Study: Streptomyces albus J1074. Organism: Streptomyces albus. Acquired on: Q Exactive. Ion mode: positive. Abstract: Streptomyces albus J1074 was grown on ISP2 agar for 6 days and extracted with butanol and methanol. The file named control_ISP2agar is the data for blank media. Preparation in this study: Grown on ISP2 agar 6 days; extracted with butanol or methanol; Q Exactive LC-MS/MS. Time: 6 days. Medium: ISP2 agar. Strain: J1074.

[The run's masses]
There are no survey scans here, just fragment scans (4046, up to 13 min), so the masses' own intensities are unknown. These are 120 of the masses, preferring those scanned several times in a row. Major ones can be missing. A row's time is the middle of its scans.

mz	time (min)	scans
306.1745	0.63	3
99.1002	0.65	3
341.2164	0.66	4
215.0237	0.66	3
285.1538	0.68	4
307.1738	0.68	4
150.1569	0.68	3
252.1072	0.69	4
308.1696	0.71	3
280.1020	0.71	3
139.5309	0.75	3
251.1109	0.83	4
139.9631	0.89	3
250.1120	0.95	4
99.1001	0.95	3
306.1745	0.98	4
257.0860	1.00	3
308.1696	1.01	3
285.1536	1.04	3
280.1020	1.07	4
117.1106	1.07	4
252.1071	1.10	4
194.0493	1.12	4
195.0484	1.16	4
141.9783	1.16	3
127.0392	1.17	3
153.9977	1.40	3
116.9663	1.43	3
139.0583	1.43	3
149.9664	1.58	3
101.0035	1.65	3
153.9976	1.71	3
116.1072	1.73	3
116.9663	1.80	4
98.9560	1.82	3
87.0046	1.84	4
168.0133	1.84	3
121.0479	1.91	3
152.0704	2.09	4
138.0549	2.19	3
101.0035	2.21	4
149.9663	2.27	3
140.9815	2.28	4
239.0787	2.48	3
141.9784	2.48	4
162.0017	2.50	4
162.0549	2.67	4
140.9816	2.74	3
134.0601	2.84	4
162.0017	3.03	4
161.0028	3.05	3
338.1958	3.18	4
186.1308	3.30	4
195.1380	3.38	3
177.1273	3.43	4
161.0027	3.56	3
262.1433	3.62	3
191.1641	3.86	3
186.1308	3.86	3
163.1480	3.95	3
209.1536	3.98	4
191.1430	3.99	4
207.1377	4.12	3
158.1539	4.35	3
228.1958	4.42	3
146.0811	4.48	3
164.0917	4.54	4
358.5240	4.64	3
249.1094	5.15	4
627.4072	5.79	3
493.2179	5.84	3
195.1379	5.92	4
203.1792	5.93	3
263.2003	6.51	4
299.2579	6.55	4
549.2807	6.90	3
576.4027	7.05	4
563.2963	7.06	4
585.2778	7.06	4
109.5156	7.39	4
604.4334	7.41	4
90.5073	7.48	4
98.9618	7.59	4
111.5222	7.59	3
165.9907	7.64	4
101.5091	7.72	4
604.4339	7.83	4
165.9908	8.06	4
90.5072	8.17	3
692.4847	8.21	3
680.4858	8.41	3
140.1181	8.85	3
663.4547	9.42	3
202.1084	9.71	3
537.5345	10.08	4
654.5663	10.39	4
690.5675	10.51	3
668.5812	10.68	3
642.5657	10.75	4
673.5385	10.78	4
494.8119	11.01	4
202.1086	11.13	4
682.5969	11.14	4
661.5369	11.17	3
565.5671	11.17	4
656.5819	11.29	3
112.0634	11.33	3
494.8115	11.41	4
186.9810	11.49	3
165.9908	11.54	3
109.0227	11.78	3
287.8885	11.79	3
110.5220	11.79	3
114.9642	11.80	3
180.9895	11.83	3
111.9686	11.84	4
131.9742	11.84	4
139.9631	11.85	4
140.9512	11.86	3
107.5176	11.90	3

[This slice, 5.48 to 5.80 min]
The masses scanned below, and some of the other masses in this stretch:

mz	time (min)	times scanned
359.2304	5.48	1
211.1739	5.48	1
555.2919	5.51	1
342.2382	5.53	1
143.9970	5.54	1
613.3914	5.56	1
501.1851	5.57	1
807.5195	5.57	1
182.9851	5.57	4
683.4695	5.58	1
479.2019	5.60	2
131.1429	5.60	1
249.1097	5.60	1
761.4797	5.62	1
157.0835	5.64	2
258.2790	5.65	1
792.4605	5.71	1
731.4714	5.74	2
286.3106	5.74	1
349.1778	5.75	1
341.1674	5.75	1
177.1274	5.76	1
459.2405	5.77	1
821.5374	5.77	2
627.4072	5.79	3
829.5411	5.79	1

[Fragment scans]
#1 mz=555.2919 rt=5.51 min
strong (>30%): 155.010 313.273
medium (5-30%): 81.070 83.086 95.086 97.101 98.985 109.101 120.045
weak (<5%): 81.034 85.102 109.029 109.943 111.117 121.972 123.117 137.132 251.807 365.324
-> Probably LPI 16:0, C25H49O12P, as [M+H-H2O]+. (p = 0.80).
Peak assignments:
  81.070: C6H9+
  83.086: C6H11+
  95.086: C7H11+
  97.101: C7H13+
  98.985: H4O4P+
  109.029: C6H5O2+
  109.101: C8H13+
  123.117: C9H15+
  155.010: C3H8O5P+
  313.273: C19H37O3+

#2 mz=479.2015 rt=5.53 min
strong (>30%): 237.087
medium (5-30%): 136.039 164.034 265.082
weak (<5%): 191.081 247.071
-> [M+H]+ of C23H30N2O9; a weak lead is Antimycin A6a, CCC1C(=O)OC(C)C(NC(=O)c2cccc(NC=O)c2O)C(=O)OC(C)C1OC(=O)C(C)C or something close to it. (p = 0.52). Likely class: Benzene and substituted derivatives.
Ranked candidates for C23H30N2O9 [M+H]+:
  Antimycin A6a, CCC1C(=O)OC(C)C(NC(=O)c2cccc(NC=O)c2O)C(=O)OC(C)C1OC(=O)C(C)C, p=0.19
  CCCC(=O)OC1C(C)OC(=O)C(NC(=O)c2cccc(NC=O)c2O)C(C)OC(=O)C1CC, p=0.10
  CC(C)CC(=O)OC1C(C)OC(=O)C(NC(=O)c2cccc(NC=O)c2O)C(C)OC(=O)C1C, p=0.04
  CCC1C(=O)OC(C)C(NC(=O)c2cccc(NC=O)c2O)C(=O)OC(C)C1CCCC(=O)O, p=0.04
  CCCCC1C(=O)OC(C)C(NC(=O)c2cccc(NC=O)c2O)C(=O)OC(C)C1OC(C)=O, p=0.03
  other, p=0.60
Peak assignments:
  136.039: C7H6NO2+
  164.034: C8H6NO3+
  237.087: C11H13N2O4+
  265.082: C12H13N2O5+

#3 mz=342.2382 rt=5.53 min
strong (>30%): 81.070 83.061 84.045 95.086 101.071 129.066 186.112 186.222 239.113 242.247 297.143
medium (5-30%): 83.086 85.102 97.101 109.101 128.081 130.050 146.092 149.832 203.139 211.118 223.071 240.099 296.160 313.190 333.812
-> Low-mass fragments fit 130.050 C5H8NO3+, 129.066 C5H9N2O2+, 109.101 C8H13+, 101.071 C4H9N2O+, 97.101 C7H13+, 95.086 C7H11+, 85.102 C6H13+, 84.045 C4H6NO+, 83.086 C6H11+, 83.061 C4H7N2+, 81.070 C6H9+. Often a marker: 84.045 (glutamate or glutamine fragment); isomers are possible.

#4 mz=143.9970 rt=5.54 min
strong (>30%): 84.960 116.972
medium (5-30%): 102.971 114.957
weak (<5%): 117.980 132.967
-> Likely inorganic or metal-containing ion. (p = 0.80)

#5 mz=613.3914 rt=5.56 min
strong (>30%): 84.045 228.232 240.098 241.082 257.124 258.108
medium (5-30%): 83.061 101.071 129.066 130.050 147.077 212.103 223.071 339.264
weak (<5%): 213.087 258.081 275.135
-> Low-mass fragments fit 147.077 C5H11N2O3+, 130.050 C5H8NO3+, 129.066 C5H9N2O2+, 101.071 C4H9N2O+, 84.045 C4H6NO+, 83.061 C4H7N2+. Often a marker: 84.045 (glutamate or glutamine fragment); isomers are possible. Candidate ion formulas, none certain: C29H53N6O8+, score 0.22.

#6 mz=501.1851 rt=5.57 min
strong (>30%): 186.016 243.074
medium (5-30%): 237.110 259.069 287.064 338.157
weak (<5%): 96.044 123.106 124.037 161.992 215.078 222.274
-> Appears at about the same time as scan 2, and the two masses fit one molecule, C23H30N2O9, as [M+H]+ there and [M+Na]+ here. So this ion is probably C23H30N2NaO9+.
Ranked candidates for C23H30N2O9 [M+Na]+:
  CCCC(=O)OC1C(C)OC(=O)C(NC(=O)c2cccc(NC=O)c2O)C(C)OC(=O)C1CC, p=0.10
  CC(C)CC(=O)OC1C(C)OC(=O)C(NC(=O)c2cccc(NC=O)c2O)C(C)OC(=O)C1C, p=0.08
  Antimycin A6a, CCC1C(=O)OC(C)C(NC(=O)c2cccc(NC=O)c2O)C(=O)OC(C)C1OC(=O)C(C)C, p=0.06
  CCCCC1C(=O)OC(C)C(NC(=O)c2cccc(NC=O)c2O)C(=O)OC(C)C1OC(C)=O, p=0.05
  CCC1C(=O)OC(C)C(NC(=O)c2cccc(NC=O)c2O)C(=O)OC(C)C1CCCC(=O)O, p=0.04
  other, p=0.67
Peak assignments:
  186.016: C8H5NNaO3+
  237.110: C11H18NaO4+
  243.074: C11H12N2NaO3+
  259.069: C11H12N2NaO4+
  287.064: C12H12N2NaO5+
  338.157: C15H25NNaO6+ (loss of C8H5NO3)

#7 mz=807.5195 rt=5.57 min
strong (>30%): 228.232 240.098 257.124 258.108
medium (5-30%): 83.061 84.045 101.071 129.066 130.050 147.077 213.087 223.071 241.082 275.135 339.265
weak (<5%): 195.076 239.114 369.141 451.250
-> Low-mass fragments fit 147.077 C5H11N2O3+, 130.050 C5H8NO3+, 129.066 C5H9N2O2+, 101.071 C4H9N2O+, 84.045 C4H6NO+, 83.061 C4H7N2+. Often a marker: 84.045 (glutamate or glutamine fragment); isomers are possible.

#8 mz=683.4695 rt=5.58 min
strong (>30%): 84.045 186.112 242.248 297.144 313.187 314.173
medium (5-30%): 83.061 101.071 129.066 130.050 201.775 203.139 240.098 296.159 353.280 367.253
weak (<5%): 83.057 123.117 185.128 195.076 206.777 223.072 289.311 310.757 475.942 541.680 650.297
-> Ion formula probably C34H63N6O8+. (p = 0.61).
Peak assignments:
  83.061: C4H7N2+
  84.045: C4H6NO+
  101.071: C4H9N2O+
  129.066: C5H9N2O2+
  130.050: C5H8NO3+
  185.128: C9H17N2O2+
  186.112: C9H16NO3+
  195.076: C9H11N2O3+
  203.139: C9H19N2O3+
  240.098: C10H14N3O4+
  242.248: C15H32NO+
  353.280: C20H37N2O3+

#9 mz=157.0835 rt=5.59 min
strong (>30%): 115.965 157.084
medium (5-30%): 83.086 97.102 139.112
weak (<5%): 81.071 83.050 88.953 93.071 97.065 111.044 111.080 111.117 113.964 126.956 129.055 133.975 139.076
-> Low-mass fragments fit 111.044 C6H7O2+.

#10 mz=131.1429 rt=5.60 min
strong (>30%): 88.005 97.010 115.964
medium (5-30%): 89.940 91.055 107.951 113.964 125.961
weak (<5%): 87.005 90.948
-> Ion formula probably C8H19O+. Some main peaks are unassigned, so the spectrum may be mixed.

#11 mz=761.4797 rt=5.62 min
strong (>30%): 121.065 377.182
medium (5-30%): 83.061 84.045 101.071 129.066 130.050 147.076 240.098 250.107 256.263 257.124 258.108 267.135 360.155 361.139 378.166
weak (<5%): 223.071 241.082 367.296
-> Low-mass fragments fit 147.076 C5H11N2O3+, 130.050 C5H8NO3+, 129.066 C5H9N2O2+, 121.065 C8H9O+, 101.071 C4H9N2O+, 84.045 C4H6NO+, 83.061 C4H7N2+.

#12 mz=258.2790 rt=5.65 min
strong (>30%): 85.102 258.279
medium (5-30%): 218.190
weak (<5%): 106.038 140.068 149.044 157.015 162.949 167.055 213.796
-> Composition C16H36NO+; not identified further. (p = 0.98).
Peak assignments:
  85.102: C6H13+ (loss of C10H23NO)
  258.279: C16H36NO+ precursor

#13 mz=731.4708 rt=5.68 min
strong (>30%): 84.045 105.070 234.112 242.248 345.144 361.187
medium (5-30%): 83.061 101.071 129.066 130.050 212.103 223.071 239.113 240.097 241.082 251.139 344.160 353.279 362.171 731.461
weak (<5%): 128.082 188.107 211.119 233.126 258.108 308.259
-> Low-mass fragments fit 130.050 C5H8NO3+, 129.066 C5H9N2O2+, 105.070 C8H9+, 101.071 C4H9N2O+, 84.045 C4H6NO+, 83.061 C4H7N2+. Often a marker: 84.045 (glutamate or glutamine fragment); isomers are possible.

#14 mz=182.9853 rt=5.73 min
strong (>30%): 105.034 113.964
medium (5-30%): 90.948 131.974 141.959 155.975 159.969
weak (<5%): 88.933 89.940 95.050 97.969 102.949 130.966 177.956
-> Likely inorganic or metal-containing ion. (p = 0.80)

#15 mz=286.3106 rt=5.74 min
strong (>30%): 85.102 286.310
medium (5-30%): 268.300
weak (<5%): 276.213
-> C18H40NO+; most likely C18H39NO as [M+H]+. No structure assigned. (p = 0.78).
Ranked candidates for C18H39NO [M+H]+:
  2-(ethylamino)hexadecan-1-ol, CCCCCCCCCCCCCCC(CO)NCC, p=0.12
  other, p=0.88
Peak assignments:
  85.102: C6H13+
  268.300: C18H38N+ (loss of H2O)
  286.310: C18H40NO+ precursor

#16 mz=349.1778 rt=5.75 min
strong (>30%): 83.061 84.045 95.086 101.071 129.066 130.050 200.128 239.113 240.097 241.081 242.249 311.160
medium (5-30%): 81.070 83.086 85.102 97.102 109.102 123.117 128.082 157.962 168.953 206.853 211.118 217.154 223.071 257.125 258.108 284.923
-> Low-mass fragments fit 130.050 C5H8NO3+, 129.066 C5H9N2O2+, 128.082 C5H10N3O+, 123.117 C9H15+, 109.102 C8H13+, 101.071 C4H9N2O+, 97.102 C7H13+, 95.086 C7H11+, 85.102 C6H13+, 84.045 C4H6NO+, 83.086 C6H11+, 83.061 C4H7N2+, 81.070 C6H9+. Often a marker: 84.045 (glutamate or glutamine fragment); isomers are possible.

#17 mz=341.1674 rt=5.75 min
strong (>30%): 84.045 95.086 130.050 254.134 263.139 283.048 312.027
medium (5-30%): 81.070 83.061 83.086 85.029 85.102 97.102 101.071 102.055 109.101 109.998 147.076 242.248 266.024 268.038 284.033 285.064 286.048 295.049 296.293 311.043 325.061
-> Low-mass fragments fit 130.050 C5H8NO3+, 109.101 C8H13+, 102.055 C4H8NO2+, 101.071 C4H9N2O+, 97.102 C7H13+, 95.086 C7H11+, 85.102 C6H13+, 85.029 C4H5O2+, 84.045 C4H6NO+, 83.086 C6H11+, 83.061 C4H7N2+, 81.070 C6H9+. Often a marker: 84.045 (glutamate or glutamine fragment); isomers are possible.

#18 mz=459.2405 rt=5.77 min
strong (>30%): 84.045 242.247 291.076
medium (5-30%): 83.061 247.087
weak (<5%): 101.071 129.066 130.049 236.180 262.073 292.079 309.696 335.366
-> Low-mass fragments fit 84.045 C4H6NO+, 83.061 C4H7N2+. Often a marker: 84.045 (glutamate or glutamine fragment); isomers are possible.

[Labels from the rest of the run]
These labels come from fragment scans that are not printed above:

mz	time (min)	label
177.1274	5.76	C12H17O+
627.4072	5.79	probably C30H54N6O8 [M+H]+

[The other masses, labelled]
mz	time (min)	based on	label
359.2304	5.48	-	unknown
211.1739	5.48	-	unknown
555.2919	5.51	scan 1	likely LPI 16:0, C25H49O12P [M+H-H2O]+
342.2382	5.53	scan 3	unknown
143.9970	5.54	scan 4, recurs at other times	probably an inorganic or metal-containing ion (perhaps background, or a peak's tail)
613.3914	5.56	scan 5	unknown
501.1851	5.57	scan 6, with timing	probably [M+Na]+ of the molecule that gives 479.2019 (tentatively Antimycin A6a or an isomer)
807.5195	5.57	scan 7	unknown
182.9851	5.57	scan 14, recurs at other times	probably an inorganic or metal-containing ion (perhaps background, or a peak's tail)
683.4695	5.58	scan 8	tentatively C34H63N6O8+
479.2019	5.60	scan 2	tentatively Antimycin A6a or an isomer, C23H30N2O9 [M+H]+
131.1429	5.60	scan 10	tentatively C8H19O+ (the spectrum may be mixed)
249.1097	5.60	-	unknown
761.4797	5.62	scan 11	unknown
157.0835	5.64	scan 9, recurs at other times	unknown (perhaps background, or a peak's tail)
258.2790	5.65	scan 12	C16H36NO+
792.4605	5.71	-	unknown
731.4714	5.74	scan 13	unknown
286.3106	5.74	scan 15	probably C18H39NO [M+H]+
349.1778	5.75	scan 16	unknown
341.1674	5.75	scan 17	unknown
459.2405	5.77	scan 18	unknown
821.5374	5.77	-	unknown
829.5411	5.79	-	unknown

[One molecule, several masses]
- At 5.60 min, 2 masses probably come from one molecule, tentatively Antimycin A6a or an isomer (C23H30N2O9): 479.2019 [M+H]+ and 501.1851 [M+Na]+.